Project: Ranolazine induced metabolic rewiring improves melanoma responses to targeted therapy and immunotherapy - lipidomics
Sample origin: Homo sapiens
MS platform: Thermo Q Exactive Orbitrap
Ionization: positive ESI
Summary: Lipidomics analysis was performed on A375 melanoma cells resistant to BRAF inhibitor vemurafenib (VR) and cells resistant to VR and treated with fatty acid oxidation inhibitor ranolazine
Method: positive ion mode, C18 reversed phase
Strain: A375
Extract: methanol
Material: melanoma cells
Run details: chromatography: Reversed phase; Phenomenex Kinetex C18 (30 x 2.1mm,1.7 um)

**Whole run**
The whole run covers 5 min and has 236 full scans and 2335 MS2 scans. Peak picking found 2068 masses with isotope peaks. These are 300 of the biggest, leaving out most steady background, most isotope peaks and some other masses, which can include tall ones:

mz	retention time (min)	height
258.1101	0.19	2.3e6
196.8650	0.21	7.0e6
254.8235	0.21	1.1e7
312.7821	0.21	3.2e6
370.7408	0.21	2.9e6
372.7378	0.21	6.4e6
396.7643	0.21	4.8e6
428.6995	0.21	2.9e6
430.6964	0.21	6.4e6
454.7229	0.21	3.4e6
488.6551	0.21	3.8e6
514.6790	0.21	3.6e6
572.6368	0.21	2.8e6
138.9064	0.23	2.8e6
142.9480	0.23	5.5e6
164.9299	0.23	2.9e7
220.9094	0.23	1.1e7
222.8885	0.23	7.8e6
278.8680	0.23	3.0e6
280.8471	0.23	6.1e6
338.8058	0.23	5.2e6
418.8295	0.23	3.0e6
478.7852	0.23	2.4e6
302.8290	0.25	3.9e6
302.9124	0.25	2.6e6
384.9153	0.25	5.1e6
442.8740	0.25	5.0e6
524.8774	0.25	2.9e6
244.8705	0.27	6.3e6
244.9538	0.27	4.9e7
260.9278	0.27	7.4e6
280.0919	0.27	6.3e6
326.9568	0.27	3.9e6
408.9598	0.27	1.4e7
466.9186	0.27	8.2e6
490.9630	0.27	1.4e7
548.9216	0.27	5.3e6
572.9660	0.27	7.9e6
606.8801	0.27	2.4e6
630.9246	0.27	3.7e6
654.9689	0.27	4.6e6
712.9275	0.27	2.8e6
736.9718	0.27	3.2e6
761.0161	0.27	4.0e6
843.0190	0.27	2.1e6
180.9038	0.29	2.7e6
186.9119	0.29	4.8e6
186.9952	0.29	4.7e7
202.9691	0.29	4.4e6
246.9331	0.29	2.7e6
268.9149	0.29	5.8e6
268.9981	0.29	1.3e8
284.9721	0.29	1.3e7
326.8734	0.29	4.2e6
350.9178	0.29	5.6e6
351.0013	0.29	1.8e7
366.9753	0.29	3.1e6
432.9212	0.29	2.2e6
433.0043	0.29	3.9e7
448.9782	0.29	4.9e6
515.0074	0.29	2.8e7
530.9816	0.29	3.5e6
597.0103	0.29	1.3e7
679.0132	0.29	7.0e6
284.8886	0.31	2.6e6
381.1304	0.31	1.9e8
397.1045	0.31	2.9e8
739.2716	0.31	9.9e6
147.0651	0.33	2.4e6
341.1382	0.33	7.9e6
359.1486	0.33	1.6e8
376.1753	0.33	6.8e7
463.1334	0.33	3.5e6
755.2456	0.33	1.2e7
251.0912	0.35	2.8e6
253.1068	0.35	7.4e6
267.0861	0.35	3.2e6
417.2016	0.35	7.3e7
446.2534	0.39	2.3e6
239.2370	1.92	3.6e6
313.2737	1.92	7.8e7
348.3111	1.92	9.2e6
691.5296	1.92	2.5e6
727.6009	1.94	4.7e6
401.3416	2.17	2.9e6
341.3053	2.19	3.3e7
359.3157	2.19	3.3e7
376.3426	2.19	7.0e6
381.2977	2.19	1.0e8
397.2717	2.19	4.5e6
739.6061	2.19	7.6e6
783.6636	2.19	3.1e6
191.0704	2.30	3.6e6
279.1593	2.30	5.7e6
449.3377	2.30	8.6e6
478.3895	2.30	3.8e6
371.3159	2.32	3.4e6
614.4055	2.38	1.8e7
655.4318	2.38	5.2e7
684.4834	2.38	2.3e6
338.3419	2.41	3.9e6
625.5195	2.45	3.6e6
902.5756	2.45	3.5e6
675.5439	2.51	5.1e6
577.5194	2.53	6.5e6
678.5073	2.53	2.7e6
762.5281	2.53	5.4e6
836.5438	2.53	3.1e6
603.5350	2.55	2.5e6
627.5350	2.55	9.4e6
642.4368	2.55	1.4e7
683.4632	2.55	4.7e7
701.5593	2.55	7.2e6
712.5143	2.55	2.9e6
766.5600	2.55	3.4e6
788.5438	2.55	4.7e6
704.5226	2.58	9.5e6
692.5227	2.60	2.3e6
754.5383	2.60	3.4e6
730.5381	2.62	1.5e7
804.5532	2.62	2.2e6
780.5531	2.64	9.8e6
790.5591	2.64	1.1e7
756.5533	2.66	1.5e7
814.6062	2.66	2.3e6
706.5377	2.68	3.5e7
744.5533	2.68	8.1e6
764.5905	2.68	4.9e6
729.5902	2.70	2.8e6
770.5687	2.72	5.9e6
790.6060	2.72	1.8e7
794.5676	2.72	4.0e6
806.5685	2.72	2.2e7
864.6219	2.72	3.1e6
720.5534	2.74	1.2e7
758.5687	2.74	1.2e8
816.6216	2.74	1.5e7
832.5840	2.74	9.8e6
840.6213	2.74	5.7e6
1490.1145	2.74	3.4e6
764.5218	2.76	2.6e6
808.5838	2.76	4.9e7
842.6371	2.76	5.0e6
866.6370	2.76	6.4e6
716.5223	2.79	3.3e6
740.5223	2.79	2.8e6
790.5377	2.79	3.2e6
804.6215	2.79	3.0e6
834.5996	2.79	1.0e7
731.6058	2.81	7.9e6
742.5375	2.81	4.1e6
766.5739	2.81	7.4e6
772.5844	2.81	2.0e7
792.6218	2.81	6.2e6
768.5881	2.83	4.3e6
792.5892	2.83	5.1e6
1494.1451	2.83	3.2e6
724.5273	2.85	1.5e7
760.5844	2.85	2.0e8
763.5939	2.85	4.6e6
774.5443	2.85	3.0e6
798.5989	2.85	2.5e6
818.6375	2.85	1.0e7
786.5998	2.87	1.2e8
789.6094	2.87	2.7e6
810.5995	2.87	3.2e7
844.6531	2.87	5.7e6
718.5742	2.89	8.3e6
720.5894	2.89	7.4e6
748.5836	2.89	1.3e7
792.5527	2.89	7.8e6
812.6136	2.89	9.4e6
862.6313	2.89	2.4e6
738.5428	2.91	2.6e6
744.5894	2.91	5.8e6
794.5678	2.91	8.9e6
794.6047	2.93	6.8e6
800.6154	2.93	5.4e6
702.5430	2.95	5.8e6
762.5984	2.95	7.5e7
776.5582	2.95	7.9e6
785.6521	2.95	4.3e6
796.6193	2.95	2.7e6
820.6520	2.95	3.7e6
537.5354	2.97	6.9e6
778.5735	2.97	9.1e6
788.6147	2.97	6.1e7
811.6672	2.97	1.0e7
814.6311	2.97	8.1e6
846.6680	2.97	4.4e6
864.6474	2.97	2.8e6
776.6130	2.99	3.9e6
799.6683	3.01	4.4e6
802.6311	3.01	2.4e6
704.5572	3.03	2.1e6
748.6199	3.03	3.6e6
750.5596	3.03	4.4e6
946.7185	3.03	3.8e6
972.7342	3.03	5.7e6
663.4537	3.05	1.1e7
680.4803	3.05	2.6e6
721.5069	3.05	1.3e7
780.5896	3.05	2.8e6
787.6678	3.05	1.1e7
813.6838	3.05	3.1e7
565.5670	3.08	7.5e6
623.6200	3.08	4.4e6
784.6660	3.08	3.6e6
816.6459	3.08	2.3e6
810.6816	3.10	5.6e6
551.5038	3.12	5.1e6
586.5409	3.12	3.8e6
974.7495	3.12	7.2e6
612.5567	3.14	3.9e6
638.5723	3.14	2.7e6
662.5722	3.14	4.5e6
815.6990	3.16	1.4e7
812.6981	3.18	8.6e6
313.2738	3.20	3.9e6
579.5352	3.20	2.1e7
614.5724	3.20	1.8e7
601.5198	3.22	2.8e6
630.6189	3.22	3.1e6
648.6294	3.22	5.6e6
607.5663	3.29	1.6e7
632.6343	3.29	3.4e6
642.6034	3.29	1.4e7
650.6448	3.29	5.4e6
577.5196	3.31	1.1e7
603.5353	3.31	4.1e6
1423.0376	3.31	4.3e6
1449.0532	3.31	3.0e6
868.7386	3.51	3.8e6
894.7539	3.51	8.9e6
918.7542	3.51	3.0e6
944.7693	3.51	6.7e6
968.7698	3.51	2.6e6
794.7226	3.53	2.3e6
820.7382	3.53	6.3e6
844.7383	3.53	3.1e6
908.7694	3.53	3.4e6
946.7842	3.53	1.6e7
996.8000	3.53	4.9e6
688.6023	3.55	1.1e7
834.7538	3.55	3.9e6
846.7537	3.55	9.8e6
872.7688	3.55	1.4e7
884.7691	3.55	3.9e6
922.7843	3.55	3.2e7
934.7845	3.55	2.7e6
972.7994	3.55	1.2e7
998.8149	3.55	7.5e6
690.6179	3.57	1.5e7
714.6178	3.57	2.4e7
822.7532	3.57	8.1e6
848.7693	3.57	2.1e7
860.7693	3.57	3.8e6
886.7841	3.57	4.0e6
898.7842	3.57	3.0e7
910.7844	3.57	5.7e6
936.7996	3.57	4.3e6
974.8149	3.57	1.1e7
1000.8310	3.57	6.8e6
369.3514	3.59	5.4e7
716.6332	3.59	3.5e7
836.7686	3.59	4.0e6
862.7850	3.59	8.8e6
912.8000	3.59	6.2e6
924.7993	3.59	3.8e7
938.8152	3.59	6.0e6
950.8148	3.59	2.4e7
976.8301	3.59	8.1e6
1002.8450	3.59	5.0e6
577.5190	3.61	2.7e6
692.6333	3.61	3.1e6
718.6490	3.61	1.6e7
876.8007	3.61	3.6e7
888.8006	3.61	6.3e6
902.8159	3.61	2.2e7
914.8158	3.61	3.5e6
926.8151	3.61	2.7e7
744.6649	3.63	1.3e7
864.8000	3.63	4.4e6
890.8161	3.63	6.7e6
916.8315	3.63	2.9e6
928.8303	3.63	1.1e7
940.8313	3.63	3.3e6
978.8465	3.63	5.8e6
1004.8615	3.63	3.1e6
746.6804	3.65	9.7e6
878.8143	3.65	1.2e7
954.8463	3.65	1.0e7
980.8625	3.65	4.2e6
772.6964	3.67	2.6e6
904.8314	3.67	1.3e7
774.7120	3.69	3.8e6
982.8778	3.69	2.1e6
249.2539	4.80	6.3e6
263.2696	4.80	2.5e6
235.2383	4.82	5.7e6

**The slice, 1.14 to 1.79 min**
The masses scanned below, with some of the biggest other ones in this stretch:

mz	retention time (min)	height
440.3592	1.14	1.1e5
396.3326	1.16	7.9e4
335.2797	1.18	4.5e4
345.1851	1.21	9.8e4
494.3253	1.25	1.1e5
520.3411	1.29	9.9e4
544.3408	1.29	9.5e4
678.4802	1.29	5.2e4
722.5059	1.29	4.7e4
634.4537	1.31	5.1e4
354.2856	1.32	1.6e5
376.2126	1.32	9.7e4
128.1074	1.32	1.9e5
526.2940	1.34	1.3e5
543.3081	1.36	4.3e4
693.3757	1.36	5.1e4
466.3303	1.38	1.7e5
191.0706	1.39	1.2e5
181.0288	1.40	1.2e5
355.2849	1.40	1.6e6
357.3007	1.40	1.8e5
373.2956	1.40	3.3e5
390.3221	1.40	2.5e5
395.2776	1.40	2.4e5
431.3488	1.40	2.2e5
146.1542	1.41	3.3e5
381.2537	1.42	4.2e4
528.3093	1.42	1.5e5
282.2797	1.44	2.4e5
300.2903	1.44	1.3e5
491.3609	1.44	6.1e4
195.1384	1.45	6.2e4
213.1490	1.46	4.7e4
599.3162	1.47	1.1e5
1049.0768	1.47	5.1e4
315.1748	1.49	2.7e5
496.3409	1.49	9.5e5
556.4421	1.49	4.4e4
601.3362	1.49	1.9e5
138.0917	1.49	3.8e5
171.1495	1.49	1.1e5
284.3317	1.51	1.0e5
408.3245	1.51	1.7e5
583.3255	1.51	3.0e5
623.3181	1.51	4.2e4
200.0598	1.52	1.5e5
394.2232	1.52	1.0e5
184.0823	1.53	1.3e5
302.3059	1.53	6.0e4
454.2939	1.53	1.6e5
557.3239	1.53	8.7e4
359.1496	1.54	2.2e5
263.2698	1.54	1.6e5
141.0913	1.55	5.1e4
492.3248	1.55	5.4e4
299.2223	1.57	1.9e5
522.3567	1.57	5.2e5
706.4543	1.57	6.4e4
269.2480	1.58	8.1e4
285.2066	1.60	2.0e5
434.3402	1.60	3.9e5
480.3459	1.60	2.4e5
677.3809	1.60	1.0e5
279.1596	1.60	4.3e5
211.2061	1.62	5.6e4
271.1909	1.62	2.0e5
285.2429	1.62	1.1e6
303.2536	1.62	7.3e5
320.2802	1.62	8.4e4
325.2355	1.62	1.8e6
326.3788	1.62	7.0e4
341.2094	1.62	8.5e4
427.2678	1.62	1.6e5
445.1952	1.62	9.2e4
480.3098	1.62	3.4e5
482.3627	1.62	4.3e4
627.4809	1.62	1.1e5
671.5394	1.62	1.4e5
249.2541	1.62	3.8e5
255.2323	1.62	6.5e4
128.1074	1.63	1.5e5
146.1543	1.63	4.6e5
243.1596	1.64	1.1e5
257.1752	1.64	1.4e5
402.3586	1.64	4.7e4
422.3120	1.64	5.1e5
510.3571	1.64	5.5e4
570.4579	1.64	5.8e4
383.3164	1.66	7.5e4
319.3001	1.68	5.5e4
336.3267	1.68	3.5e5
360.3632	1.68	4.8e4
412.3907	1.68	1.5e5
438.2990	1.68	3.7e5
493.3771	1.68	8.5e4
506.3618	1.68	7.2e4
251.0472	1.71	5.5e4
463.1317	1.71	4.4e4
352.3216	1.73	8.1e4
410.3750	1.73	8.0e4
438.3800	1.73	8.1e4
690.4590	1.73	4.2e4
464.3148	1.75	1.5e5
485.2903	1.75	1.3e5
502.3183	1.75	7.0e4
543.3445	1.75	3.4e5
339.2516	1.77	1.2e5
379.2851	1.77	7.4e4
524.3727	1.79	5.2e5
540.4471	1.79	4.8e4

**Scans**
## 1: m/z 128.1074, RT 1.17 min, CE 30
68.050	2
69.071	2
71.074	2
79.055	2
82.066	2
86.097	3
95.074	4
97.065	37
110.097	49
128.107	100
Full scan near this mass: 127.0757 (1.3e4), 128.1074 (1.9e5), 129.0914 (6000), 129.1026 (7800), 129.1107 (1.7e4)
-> Ion C7H14NO+, likely [M+H]+ of C7H13NO; structure open. Estimated probability 0.91.
Structure candidates for C7H13NO [M+H]+, most likely first: 5-methyliminohexan-2-one, CN=C(C)CCC(C)=O (0.21) | something else (0.79)
Assigned peaks: 68.050: C4H6N+ loss of C3H8O | 79.055: C6H7+ | 86.097: C5H12N+ loss of C2H2O | 97.065: C6H9O+ loss of CH5N | 110.097: C7H12N+ loss of H2O | 128.107: C7H14NO+ (precursor)

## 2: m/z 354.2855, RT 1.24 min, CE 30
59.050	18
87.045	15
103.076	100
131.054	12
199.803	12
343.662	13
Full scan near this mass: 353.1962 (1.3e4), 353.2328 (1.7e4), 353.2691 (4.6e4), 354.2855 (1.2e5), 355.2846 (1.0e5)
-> Ion C17H40NO6+, likely [M+NH4]+ of C17H36O6; structure open. Estimated probability 0.91. Likely class: Organooxygen compounds.
Structure candidates for C17H36O6 [M+NH4]+, most likely first: CCCCOCCOCCOCOCCOCCOCCCC (0.32) | something else (0.68)
Assigned peaks: 59.050: C3H7O+ | 87.045: C4H7O2+ | 103.076: C5H11O2+

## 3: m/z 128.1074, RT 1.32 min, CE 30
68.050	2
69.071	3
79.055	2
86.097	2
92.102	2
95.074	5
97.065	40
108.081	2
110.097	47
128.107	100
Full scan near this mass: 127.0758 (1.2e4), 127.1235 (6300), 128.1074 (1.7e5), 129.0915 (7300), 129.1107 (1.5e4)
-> Ion C7H14NO+, likely [M+H]+ of C7H13NO; structure open. Estimated probability 0.91.
Structure candidates for C7H13NO [M+H]+, most likely first: 5-methyliminohexan-2-one, CN=C(C)CCC(C)=O (0.21) | something else (0.79)
Assigned peaks: 69.071: C5H9+ loss of C2H5NO | 79.055: C6H7+ | 86.097: C5H12N+ loss of C2H2O | 97.065: C6H9O+ loss of CH5N | 110.097: C7H12N+ loss of H2O | 128.107: C7H14NO+ (precursor)

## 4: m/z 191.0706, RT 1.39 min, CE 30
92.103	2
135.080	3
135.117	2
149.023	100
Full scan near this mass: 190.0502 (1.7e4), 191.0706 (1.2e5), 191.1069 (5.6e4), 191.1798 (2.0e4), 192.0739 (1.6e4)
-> Tentative composition C11H11O3+. Estimated probability 0.61.
Structure candidates for C11H12O4 [M+H-H2O]+, most likely first: 2-propoxycarbonylbenzoic acid, CCCOC(=O)c1ccccc1C(=O)O (0.16) | something else (0.84)
Assigned peaks: 149.023: C8H5O3+ loss of C3H6

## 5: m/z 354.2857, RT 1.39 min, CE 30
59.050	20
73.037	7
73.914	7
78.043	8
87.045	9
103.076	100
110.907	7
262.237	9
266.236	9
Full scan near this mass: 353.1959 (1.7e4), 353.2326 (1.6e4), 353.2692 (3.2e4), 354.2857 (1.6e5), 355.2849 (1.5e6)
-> Ion C17H40NO6+, likely [M+NH4]+ of C17H36O6; structure open. Estimated probability 0.90. Likely class: Organooxygen compounds.
Structure candidates for C17H36O6 [M+NH4]+, most likely first: CCCCOCCOCCOCOCCOCCOCCCC (0.32) | something else (0.68)
Assigned peaks: 59.050: C3H7O+ | 87.045: C4H7O2+ | 103.076: C5H11O2+

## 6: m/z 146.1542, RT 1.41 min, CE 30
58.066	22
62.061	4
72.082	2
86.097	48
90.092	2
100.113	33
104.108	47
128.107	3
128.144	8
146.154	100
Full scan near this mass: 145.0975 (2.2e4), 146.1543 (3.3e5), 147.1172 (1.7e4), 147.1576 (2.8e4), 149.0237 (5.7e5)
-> Ion C8H20NO+, likely [M+H]+ of C8H19NO; structure open. Estimated probability 0.90. Likely class: Organonitrogen compounds.
Structure candidates for C8H19NO [M+H]+, most likely first: N-ethyl-N-propylpropan-1-amine oxide, CCC[N+]([O-])(CC)CCC (0.31) | CCCC[N+](C)([O-])CCC (in silico) (0.06) | something else (0.63)
Assigned peaks: 58.066: C3H8N+ loss of C5H12O | 62.061: C2H8NO+ loss of C6H12 | 86.097: C5H12N+ loss of C3H8O | 90.092: C4H12NO+ loss of C4H8 | 100.113: C6H14N+ loss of C2H6O | 104.108: C5H14NO+ loss of C3H6 | 128.144: C8H18N+ loss of H2O | 146.154: C8H20NO+ (precursor)

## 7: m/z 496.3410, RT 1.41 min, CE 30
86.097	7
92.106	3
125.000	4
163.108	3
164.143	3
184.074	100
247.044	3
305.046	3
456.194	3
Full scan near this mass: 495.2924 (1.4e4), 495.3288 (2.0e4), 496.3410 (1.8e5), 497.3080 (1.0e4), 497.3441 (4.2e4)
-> Ion formula C24H51NO7P+; adduct and structure open. Estimated probability 1.00.
Assigned peaks: 86.097: C5H12N+ | 184.074: C5H15NO4P+

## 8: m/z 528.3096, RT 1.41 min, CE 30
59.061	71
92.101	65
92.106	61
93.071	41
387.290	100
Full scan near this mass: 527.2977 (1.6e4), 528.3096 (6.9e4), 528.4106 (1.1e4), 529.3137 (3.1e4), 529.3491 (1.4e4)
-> Lipid: LPE 22:5 (C27H46NO7P, [M+H]+). The chain is known only by its carbons and double bonds.
Assigned peaks: 93.071: C7H9+ | 387.290: C25H39O3+

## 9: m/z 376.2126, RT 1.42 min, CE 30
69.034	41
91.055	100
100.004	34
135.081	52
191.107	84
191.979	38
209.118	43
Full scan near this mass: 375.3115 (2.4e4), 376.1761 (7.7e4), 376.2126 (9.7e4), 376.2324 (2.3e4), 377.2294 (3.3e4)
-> Ion formula C21H30NO5+; adduct and structure open. Estimated probability 0.99. Likely class: Benzene and substituted derivatives.
Assigned peaks: 69.034: C4H5O+ | 91.055: C7H7+ | 135.081: C9H11O+ | 209.118: C12H17O3+

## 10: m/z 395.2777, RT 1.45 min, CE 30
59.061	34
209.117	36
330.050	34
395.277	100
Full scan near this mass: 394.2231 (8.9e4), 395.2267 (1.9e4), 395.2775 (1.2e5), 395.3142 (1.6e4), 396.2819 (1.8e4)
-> Ion formula C21H40NaO5+; adduct and structure open. Another ion of the same compound would help confirm this.

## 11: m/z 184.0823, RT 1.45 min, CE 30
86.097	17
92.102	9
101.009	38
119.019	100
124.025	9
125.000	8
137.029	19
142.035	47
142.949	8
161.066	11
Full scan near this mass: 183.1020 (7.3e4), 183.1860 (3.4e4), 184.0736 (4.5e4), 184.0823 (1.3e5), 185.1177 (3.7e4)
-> Losses from the precursor: C3H6 to 142.035. No formula scored well. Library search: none.

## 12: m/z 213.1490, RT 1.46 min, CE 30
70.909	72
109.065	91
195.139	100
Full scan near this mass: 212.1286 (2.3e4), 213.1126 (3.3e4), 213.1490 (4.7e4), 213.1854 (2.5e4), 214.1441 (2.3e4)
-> Ion formula C12H21O3+; adduct and structure open. Estimated probability 0.92.
Structure candidates for C12H20O3 [M+H]+, most likely first: (2,3,3-trimethyl-1,4-dioxaspiro[4.5]dec-7-en-8-yl)methanol, CC1OC2(CC=C(CO)CC2)OC1(C)C (0.25) | 3,4-dihydro-2H-pyran-6-yl-(2-methyloxan-2-yl)methanol, CC1(C(O)C2=CCCCO2)CCCCO1 (0.05) | 2-tert-butyl-6-methyl-5-propan-2-ylidene-1,3-dioxan-4-one, CC(C)=C1C(=O)OC(C(C)(C)C)OC1C (0.04) | something else (0.66)
Assigned peaks: 109.065: C7H9O+ | 195.139: C12H19O2+ loss of H2O

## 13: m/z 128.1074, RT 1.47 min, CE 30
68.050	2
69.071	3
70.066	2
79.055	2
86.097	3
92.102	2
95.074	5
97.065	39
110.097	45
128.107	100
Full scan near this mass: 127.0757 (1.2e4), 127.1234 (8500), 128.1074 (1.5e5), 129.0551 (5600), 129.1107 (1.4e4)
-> Ion C7H14NO+, likely [M+H]+ of C7H13NO; structure open. Estimated probability 0.91.
Structure candidates for C7H13NO [M+H]+, most likely first: 5-methyliminohexan-2-one, CN=C(C)CCC(C)=O (0.21) | something else (0.79)
Assigned peaks: 68.050: C4H6N+ loss of C3H8O | 69.071: C5H9+ loss of C2H5NO | 86.097: C5H12N+ loss of C2H2O | 97.065: C6H9O+ loss of CH5N | 110.097: C7H12N+ loss of H2O | 128.107: C7H14NO+ (precursor)

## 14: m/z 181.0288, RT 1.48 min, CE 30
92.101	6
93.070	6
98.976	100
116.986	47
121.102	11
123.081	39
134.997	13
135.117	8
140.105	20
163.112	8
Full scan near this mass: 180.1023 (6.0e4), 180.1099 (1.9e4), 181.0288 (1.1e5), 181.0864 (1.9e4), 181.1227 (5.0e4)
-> Probably not a sample metabolite as such: calcium adduct ion, CaC6H9N2O2+. Estimated probability 0.53. The spectrum may be mixed.

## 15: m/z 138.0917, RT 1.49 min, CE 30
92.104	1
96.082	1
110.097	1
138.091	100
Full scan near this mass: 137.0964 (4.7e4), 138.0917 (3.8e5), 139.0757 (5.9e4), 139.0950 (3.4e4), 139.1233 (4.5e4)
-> Ion formula C8H12NO+; adduct and structure open. This scan alone may not settle the call. Estimated probability 0.96.
Assigned peaks: 96.082: C6H10N+ loss of C2H2O | 110.097: C7H12N+ loss of CO | 138.091: C8H12NO+ (precursor)

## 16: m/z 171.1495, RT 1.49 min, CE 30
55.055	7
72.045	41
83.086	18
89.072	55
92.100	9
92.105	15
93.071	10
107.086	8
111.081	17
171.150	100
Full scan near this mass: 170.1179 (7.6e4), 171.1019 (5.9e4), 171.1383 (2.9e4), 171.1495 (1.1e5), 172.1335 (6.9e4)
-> [M+H]+ of C9H18N2O; best candidate, uncertain: 3-Cyclohexyl-1,1-dimethylurea, CN(C)C(=O)NC1CCCCC1. Estimated probability 0.62. The spectrum may be mixed.
Structure candidates for C9H18N2O [M+H]+, most likely first: 3-Cyclohexyl-1,1-dimethylurea, CN(C)C(=O)NC1CCCCC1 (0.62) | something else (0.38)
Assigned peaks: 55.055: C4H7+ | 72.045: C3H6NO+ loss of C6H13N | 83.086: C6H11+ loss of C3H8N2O | 89.072: C3H9N2O+ loss of C6H10 | 93.071: C7H9+ | 107.086: C8H11+ | 111.081: C7H11O+ loss of C2H8N2 | 171.150: C9H19N2O+ (precursor)

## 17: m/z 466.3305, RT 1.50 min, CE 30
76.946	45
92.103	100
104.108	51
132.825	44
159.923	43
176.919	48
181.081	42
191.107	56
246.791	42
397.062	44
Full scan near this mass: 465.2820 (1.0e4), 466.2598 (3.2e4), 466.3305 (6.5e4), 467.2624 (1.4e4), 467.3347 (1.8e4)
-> Ion formula C23H49NO6P+; adduct and structure open. This scan alone may not settle the call. Some main peaks are unassigned, so the spectrum may be mixed.

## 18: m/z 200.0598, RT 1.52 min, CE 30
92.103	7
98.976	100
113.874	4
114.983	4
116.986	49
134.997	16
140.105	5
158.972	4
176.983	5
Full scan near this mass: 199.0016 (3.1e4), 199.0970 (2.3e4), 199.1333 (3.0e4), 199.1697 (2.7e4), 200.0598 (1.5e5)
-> Probably not a sample metabolite as such: calcium adduct ion, CaC7H14NO3+. Estimated probability 0.78.

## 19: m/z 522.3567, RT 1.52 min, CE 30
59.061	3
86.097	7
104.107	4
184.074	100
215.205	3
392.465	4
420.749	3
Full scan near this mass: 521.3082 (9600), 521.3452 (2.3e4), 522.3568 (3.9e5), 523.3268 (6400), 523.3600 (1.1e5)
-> [M+H]+ of LPC 18:1, C26H52NO7P (rule-based lipid annotation). Double-bond position and branching are not determined.
Assigned peaks: 86.097: C5H12N+ | 104.107: C5H14NO+ | 184.074: C5H15NO4P+

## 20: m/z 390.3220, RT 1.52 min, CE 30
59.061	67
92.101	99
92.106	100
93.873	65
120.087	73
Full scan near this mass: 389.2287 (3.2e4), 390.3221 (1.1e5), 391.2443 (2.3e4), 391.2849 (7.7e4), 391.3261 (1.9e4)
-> Appears at about the same time as scan 10, and together they fit one molecule, C21H40O5, as [M+Na]+ there and [M+NH4]+ here. The ion is then C21H44NO5+.

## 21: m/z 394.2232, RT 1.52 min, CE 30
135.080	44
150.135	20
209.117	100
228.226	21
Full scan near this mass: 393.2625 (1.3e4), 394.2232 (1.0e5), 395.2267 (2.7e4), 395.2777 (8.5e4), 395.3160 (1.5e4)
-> Ion formula C21H32NO6+; adduct and structure open. This scan alone may not settle the call.

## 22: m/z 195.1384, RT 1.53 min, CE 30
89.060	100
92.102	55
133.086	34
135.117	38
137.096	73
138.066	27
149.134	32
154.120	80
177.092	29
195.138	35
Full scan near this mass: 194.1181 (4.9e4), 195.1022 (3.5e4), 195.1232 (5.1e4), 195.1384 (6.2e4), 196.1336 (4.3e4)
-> Ion formula C12H19O2+; adduct and structure open. This scan alone may not settle the call. The spectrum may be mixed.

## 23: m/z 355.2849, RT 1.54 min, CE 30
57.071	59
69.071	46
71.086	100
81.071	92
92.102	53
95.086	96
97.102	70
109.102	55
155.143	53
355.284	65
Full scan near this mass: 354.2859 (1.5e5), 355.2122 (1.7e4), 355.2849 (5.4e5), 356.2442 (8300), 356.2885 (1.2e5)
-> Ion formula C21H39O4+; adduct and structure open. Possibly formed in the source. Estimated probability 0.99.
Assigned peaks: 57.071: C4H9+ | 69.071: C5H9+ | 71.086: C5H11+ | 81.071: C6H9+ | 95.086: C7H11+ | 97.102: C7H13+ | 109.102: C8H13+ | 155.143: C10H19O+ | 355.284: C21H39O4+ (precursor)

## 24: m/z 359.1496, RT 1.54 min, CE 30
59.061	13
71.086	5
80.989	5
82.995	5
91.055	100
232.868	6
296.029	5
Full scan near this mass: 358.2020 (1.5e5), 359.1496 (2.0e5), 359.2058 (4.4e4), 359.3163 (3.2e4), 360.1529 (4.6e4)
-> Tentative composition C20H23O6+. This scan alone may not settle the call. Estimated probability 0.74.
Assigned peaks: 71.086: C5H11+ | 91.055: C7H7+

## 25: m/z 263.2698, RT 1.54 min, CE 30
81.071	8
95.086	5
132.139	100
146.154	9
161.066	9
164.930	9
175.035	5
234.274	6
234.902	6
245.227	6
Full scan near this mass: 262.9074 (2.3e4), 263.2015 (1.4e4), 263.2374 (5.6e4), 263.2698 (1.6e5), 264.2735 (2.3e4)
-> Tentative composition C14H35N2O2+. This scan alone may not settle the call. Estimated probability 0.82.
Assigned peaks: 81.071: C6H9+ | 95.086: C7H11+ | 132.139: C7H18NO+

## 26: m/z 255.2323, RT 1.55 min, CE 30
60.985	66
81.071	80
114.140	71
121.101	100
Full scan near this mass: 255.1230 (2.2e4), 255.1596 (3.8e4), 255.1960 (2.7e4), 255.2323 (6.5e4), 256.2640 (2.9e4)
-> Tentative composition C16H31O2+. Estimated probability 0.68. The spectrum may be mixed.
Assigned peaks: 81.071: C6H9+ | 121.101: C9H13+

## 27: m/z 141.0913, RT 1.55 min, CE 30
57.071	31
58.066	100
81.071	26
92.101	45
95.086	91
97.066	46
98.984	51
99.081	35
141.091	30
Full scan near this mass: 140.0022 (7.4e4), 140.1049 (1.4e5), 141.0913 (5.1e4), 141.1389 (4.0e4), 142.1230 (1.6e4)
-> Ion formula C8H13O2+; adduct and structure open. Estimated probability 0.99. The spectrum may be mixed.
Assigned peaks: 57.071: C4H9+ loss of C4H4O2 | 81.071: C6H9+ loss of C2H4O2 | 95.086: C7H11+ loss of CH2O2 | 97.066: C6H9O+ loss of C2H4O | 99.081: C6H11O+ loss of C2H2O | 141.091: C8H13O2+ (precursor)

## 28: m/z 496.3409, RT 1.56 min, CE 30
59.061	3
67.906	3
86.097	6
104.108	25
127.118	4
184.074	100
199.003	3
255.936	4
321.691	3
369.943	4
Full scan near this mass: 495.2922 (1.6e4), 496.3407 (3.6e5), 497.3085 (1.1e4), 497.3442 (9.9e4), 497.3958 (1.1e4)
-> Fragments are those of a lysophosphatidylcholine. Mass fits LPC 16:0, C24H50NO7P, as [M+H]+.
Assigned peaks: 86.097: C5H12N+ | 104.108: C5H14NO+ | 184.074: C5H15NO4P+

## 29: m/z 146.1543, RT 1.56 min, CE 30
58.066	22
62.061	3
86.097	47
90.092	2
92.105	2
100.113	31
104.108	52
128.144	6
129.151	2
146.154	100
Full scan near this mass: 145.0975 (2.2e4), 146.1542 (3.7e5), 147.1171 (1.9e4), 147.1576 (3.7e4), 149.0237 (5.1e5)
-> Ion C8H20NO+, likely [M+H]+ of C8H19NO; structure open. Estimated probability 0.90. Likely class: Organonitrogen compounds.
Structure candidates for C8H19NO [M+H]+, most likely first: N-ethyl-N-propylpropan-1-amine oxide, CCC[N+]([O-])(CC)CCC (0.31) | CCCC[N+](C)([O-])CCC (in silico) (0.06) | something else (0.63)
Assigned peaks: 58.066: C3H8N+ loss of C5H12O | 62.061: C2H8NO+ loss of C6H12 | 86.097: C5H12N+ loss of C3H8O | 100.113: C6H14N+ loss of C2H6O | 104.108: C5H14NO+ loss of C3H6 | 128.144: C8H18N+ loss of H2O | 146.154: C8H20NO+ (precursor)

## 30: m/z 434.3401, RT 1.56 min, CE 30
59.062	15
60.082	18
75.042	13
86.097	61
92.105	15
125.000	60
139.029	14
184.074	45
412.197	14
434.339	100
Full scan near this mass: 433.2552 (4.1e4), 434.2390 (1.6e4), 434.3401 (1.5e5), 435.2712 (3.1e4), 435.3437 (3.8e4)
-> Low-mass fragments fit 86.097 C5H12N+, 60.082 C3H10N+. Candidate ion formulas, none certain: C23H49NO4P+, score 0.14. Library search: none.

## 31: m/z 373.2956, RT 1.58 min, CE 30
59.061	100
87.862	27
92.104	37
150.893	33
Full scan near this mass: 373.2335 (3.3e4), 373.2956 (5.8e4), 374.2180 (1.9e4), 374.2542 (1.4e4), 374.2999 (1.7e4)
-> Comes out with scan 10, and the two masses fit one molecule, C21H40O5, as [M+Na]+ there and [M+H]+ here. The ion is then C21H41O5+.

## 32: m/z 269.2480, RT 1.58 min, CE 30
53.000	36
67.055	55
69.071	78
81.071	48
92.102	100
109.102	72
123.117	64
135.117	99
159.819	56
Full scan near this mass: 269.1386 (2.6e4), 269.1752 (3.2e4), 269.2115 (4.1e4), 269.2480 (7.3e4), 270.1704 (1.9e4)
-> Tentative composition C17H33O2+. Estimated probability 0.71. The spectrum may be mixed.
Assigned peaks: 67.055: C5H7+ | 69.071: C5H9+ | 81.071: C6H9+ | 109.102: C8H13+ | 123.117: C9H15+ | 135.117: C10H15+

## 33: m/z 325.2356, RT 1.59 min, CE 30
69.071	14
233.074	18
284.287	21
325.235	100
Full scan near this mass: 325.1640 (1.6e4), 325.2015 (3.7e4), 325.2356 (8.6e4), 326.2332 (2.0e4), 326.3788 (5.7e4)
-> Ion formula C17H34NaO4+; adduct and structure open. Another ion of the same compound would help confirm this. The spectrum may be mixed.

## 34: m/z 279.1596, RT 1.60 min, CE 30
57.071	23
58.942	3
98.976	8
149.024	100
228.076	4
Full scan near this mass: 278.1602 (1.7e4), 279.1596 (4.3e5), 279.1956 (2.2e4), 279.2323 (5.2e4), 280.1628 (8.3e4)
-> Tentatively Diisobutyl phthalate, CC(C)COC(=O)c1ccccc1C(=O)OCC(C)C or a related isomer (C16H22O4, [M+H]+). Estimated probability 0.52. Likely class: Benzene and substituted derivatives.
Assigned peaks: 57.071: C4H9+ | 149.024: C8H5O3+

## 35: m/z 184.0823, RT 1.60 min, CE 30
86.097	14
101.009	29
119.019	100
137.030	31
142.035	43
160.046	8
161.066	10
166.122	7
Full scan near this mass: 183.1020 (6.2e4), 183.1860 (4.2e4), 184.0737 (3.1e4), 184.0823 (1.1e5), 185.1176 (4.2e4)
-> Probably not a sample metabolite as such: magnesium adduct ion, MgC7H14NO3+. Estimated probability 0.67.

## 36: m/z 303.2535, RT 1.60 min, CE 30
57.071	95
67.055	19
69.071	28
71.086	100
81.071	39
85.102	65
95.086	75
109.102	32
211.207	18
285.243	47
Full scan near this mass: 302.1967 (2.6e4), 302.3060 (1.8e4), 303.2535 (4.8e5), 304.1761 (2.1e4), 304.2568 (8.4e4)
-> Appears at about the same time as scan 33, and the two masses fit one molecule, C17H34O4, as [M+Na]+ there and [M+H]+ here. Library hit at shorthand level: MG 14:0 | C17H34O4 | [M+H]+. The spectrum gives chain length, not branching or attachment site. (monoacylglycerol).
Assigned peaks: 57.071: C4H9+ | 67.055: C5H7+ | 69.071: C5H9+ | 71.086: C5H11+ | 81.071: C6H9+ | 85.102: C6H13+ | 95.086: C7H11+ | 109.102: C8H13+ | 211.207: C14H27O+ loss of C3H8O3 | 285.243: C17H33O3+ loss of H2O

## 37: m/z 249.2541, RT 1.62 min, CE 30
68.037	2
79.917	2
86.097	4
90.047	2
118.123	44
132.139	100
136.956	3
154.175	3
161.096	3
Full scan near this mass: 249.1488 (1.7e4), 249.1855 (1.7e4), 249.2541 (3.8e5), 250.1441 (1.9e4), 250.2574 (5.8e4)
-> Low-mass fragments fit 132.139 C7H18NO+, 118.123 C6H16NO+. No formula scored well. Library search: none.

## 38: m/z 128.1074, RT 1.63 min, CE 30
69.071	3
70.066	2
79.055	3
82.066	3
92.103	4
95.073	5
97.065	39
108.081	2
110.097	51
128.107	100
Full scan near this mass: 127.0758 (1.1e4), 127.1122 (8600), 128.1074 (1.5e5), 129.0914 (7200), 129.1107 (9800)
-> Ion C7H14NO+, likely [M+H]+ of C7H13NO; structure open. Estimated probability 0.91.
Structure candidates for C7H13NO [M+H]+, most likely first: 5-methyliminohexan-2-one, CN=C(C)CCC(C)=O (0.21) | something else (0.79)
Assigned peaks: 69.071: C5H9+ loss of C2H5NO | 70.066: C4H8N+ loss of C3H6O | 79.055: C6H7+ | 82.066: C5H8N+ loss of C2H6O | 97.065: C6H9O+ loss of CH5N | 110.097: C7H12N+ loss of H2O | 128.107: C7H14NO+ (precursor)

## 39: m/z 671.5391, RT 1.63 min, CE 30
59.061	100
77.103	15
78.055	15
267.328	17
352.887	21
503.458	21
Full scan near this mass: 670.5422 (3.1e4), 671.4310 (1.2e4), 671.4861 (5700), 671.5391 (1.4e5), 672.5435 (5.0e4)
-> Low-mass fragments fit 78.055 C2H8NO2+, 59.061 C2H7N2+. No formula scored well. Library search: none.

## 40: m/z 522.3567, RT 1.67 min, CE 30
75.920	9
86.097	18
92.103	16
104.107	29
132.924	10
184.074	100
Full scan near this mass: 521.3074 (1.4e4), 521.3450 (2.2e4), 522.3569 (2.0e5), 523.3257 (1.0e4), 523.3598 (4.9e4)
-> Fragments are those of a lysophosphatidylcholine. Mass fits LPC 18:1, C26H52NO7P, as [M+H]+. The chain is known only by its carbons and double bonds.
Assigned peaks: 86.097: C5H12N+ | 104.107: C5H14NO+ | 184.074: C5H15NO4P+

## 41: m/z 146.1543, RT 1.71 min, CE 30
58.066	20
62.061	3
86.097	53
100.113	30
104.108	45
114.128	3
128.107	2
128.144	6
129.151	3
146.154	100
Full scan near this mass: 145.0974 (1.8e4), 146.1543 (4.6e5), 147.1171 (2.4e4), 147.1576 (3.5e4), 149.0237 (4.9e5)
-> Ion C8H20NO+, likely [M+H]+ of C8H19NO; structure open. Estimated probability 0.90. Likely class: Organonitrogen compounds.
Structure candidates for C8H19NO [M+H]+, most likely first: N-ethyl-N-propylpropan-1-amine oxide, CCC[N+]([O-])(CC)CCC (0.31) | CCCC[N+](C)([O-])CCC (in silico) (0.06) | something else (0.63)
Assigned peaks: 58.066: C3H8N+ loss of C5H12O | 62.061: C2H8NO+ loss of C6H12 | 86.097: C5H12N+ loss of C3H8O | 100.113: C6H14N+ loss of C2H6O | 104.108: C5H14NO+ loss of C3H6 | 114.128: C7H16N+ loss of CH4O | 128.144: C8H18N+ loss of H2O | 146.154: C8H20NO+ (precursor)

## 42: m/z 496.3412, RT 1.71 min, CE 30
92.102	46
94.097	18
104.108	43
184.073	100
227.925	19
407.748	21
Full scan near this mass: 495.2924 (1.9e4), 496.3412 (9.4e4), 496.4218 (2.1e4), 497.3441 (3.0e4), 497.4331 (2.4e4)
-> Fragments are those of a lysophosphatidylcholine. Mass fits LPC 16:0, C24H50NO7P, as [M+H]+. Branching and the place of the chain on the backbone are not determined.
Assigned peaks: 104.108: C5H14NO+ | 184.073: C5H15NO4P+

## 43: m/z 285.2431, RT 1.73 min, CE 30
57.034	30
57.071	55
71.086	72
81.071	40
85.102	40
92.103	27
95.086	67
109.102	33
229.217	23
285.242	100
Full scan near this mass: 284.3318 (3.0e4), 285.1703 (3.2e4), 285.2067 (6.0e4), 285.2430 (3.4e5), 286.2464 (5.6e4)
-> Elutes with scan 36, and the two masses fit one molecule, C17H34O4, as [M+H]+ there and [M+H-H2O]+ here. The ion is then C17H33O3+.
Assigned peaks: 57.034: C3H5O+ | 57.071: C4H9+ | 71.086: C5H11+ | 81.071: C6H9+ | 85.102: C6H13+ | 95.086: C7H11+ | 109.102: C8H13+ | 229.217: C14H29O2+ loss of C3H4O | 285.242: C17H33O3+ (precursor)

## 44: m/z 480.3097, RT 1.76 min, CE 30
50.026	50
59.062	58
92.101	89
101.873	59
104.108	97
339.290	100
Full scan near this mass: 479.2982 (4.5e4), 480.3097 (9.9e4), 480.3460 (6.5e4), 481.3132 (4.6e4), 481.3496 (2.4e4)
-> Lipid: LPE 18:1 (C23H46NO7P, [M+H]+).
Assigned peaks: 339.290: C21H39O3+

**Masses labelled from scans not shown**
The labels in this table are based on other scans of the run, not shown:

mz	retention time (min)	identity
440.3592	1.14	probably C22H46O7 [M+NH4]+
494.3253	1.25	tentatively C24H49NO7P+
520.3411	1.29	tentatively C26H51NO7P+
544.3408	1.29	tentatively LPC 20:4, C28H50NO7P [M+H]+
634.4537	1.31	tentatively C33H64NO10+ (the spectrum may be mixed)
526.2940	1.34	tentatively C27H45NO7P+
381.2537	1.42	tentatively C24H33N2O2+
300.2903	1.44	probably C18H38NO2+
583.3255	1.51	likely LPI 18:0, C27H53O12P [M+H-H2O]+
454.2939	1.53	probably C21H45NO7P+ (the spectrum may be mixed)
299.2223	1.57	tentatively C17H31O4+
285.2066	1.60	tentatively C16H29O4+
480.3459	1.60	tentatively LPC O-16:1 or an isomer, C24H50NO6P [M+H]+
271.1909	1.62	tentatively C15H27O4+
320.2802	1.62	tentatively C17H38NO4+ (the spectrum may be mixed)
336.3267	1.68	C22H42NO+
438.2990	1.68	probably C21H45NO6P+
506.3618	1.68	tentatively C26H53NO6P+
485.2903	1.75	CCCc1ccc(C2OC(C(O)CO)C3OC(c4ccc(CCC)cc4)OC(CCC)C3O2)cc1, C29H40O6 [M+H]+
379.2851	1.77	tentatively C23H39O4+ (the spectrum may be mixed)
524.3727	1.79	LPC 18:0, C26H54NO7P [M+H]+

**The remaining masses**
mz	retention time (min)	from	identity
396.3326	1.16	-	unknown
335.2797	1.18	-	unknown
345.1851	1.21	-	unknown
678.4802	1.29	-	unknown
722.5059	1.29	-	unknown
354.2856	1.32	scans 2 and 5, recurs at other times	probably C17H36O6 [M+NH4]+ (perhaps background, or a peak's tail)
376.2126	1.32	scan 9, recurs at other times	C21H30NO5+ (perhaps background, or a peak's tail)
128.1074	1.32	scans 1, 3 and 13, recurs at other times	probably C7H13NO [M+H]+ (perhaps background, or a peak's tail)
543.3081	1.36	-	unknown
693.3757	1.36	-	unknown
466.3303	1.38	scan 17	probably C23H49NO6P+ (the spectrum may be mixed)
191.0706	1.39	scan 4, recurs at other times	tentatively C11H11O3+ (perhaps background, or a peak's tail)
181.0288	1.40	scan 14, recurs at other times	probably a calcium adduct ion (perhaps background, or a peak's tail)
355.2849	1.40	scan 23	C21H39O4+
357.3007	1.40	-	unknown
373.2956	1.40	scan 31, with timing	probably [M+H]+ of the molecule that gives 395.2776 (C21H40O5)
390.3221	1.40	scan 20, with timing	probably [M+NH4]+ of the molecule that gives 395.2776 (C21H40O5)
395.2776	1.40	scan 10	probably C21H40NaO5+, which with 373.2956 and 390.3221 fits [M+Na]+ of C21H40O5
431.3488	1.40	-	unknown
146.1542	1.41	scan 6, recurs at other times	probably C8H19NO [M+H]+ (perhaps background, or a peak's tail)
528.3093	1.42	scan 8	LPE 22:5, C27H46NO7P [M+H]+
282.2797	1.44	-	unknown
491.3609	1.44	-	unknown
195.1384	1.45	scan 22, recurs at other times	probably C12H19O2+ (the spectrum may be mixed) (perhaps background, or a peak's tail)
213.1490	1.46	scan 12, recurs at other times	C12H21O3+ (perhaps background, or a peak's tail)
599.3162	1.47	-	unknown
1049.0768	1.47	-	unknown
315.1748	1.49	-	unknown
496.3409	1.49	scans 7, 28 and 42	LPC 16:0, C24H50NO7P [M+H]+
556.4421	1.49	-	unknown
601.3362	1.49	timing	probably [M+H]+ of the molecule that gives 583.3255 (likely LPI 18:0)
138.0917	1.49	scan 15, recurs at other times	probably C8H12NO+ (perhaps background, or a peak's tail)
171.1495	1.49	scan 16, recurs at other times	tentatively 3-Cyclohexyl-1,1-dimethylurea, C9H18N2O [M+H]+ (the spectrum may be mixed) (perhaps background, or a peak's tail)
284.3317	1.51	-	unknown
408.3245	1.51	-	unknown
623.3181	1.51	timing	probably [M+Na]+ of the molecule that gives 583.3255 (likely LPI 18:0)
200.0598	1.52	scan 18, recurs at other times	probably a calcium adduct ion (perhaps background, or a peak's tail)
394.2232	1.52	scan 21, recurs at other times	probably C21H32NO6+ (perhaps background, or a peak's tail)
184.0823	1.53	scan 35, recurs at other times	probably a magnesium adduct ion (perhaps background, or a peak's tail)
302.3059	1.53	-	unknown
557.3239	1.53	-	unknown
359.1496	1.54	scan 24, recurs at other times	tentatively C20H23O6+ (perhaps background, or a peak's tail)
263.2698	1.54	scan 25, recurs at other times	tentatively C14H35N2O2+ (perhaps background, or a peak's tail)
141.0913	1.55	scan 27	C8H13O2+ (the spectrum may be mixed)
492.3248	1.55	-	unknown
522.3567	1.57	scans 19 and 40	LPC 18:1, C26H52NO7P [M+H]+
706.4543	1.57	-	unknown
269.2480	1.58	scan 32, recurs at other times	tentatively C17H33O2+ (the spectrum may be mixed) (perhaps background, or a peak's tail)
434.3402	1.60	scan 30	unknown
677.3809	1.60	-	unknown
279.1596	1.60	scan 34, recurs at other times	tentatively Diisobutyl phthalate or an isomer, C16H22O4 [M+H]+, usually a lab contaminant (perhaps background, or a peak's tail)
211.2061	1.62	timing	probably an in-source fragment of the molecule that gives 303.2536 (putatively MG 14:0)
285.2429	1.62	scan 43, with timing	probably [M+H-H2O]+ of the molecule that gives 303.2536 (putatively MG 14:0)
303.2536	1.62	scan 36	putatively MG 14:0, C17H34O4 [M+H]+
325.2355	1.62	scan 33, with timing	probably [M+Na]+ of the molecule that gives 303.2536 (putatively MG 14:0)
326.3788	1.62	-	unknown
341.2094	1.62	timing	probably [M+K]+ of the molecule that gives 303.2536 (putatively MG 14:0)
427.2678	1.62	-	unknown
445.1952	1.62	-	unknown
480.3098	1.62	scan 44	LPE 18:1, C23H46NO7P [M+H]+
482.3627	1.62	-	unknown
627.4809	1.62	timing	probably [2M+Na]+ of the molecule that gives 303.2536 (putatively MG 14:0)
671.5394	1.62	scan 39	unknown
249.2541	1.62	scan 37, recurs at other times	unknown (perhaps background, or a peak's tail)
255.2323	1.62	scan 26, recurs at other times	tentatively C16H31O2+ (the spectrum may be mixed) (perhaps background, or a peak's tail)
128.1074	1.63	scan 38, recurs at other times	probably C7H13NO [M+H]+ (perhaps background, or a peak's tail)
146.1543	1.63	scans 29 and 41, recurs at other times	probably C8H19NO [M+H]+ (perhaps background, or a peak's tail)
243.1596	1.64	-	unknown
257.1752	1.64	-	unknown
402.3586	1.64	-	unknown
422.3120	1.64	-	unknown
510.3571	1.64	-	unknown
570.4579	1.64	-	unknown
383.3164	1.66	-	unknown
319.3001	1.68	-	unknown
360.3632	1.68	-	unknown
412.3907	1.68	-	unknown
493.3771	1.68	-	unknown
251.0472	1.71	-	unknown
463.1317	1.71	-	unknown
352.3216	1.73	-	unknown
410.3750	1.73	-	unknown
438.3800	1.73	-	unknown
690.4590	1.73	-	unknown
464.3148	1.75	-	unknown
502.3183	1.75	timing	probably [M+NH4]+ of the molecule that gives 485.2903 (C29H40O6)
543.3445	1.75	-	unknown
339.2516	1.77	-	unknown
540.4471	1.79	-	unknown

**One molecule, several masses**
- At 1.40 min, 3 masses probably come from one molecule, C21H40O5: 395.2776 [M+Na]+, 373.2956 [M+H]+ and 390.3221 [M+NH4]+.
- At 1.51 min, 3 masses probably come from one molecule, likely LPI 18:0 (C27H53O12P): 583.3255 [M+H-H2O]+, 601.3362 [M+H]+ and 623.3181 [M+Na]+.
- At 1.62 min, 6 masses probably come from one molecule, putatively MG 14:0 (C17H34O4): 303.2536 [M+H]+, 325.2355 [M+Na]+, 341.2094 [M+K]+, 285.2429 [M+H-H2O]+, 627.4809 [2M+Na]+ and 211.2061 fragment.
- At 1.75 min, 2 masses probably come from one molecule, CCCc1ccc(C2OC(C(O)CO)C3OC(c4ccc(CCC)cc4)OC(CCC)C3O2)cc1 (C29H40O6): 485.2903 [M+H]+ and 502.3183 [M+NH4]+.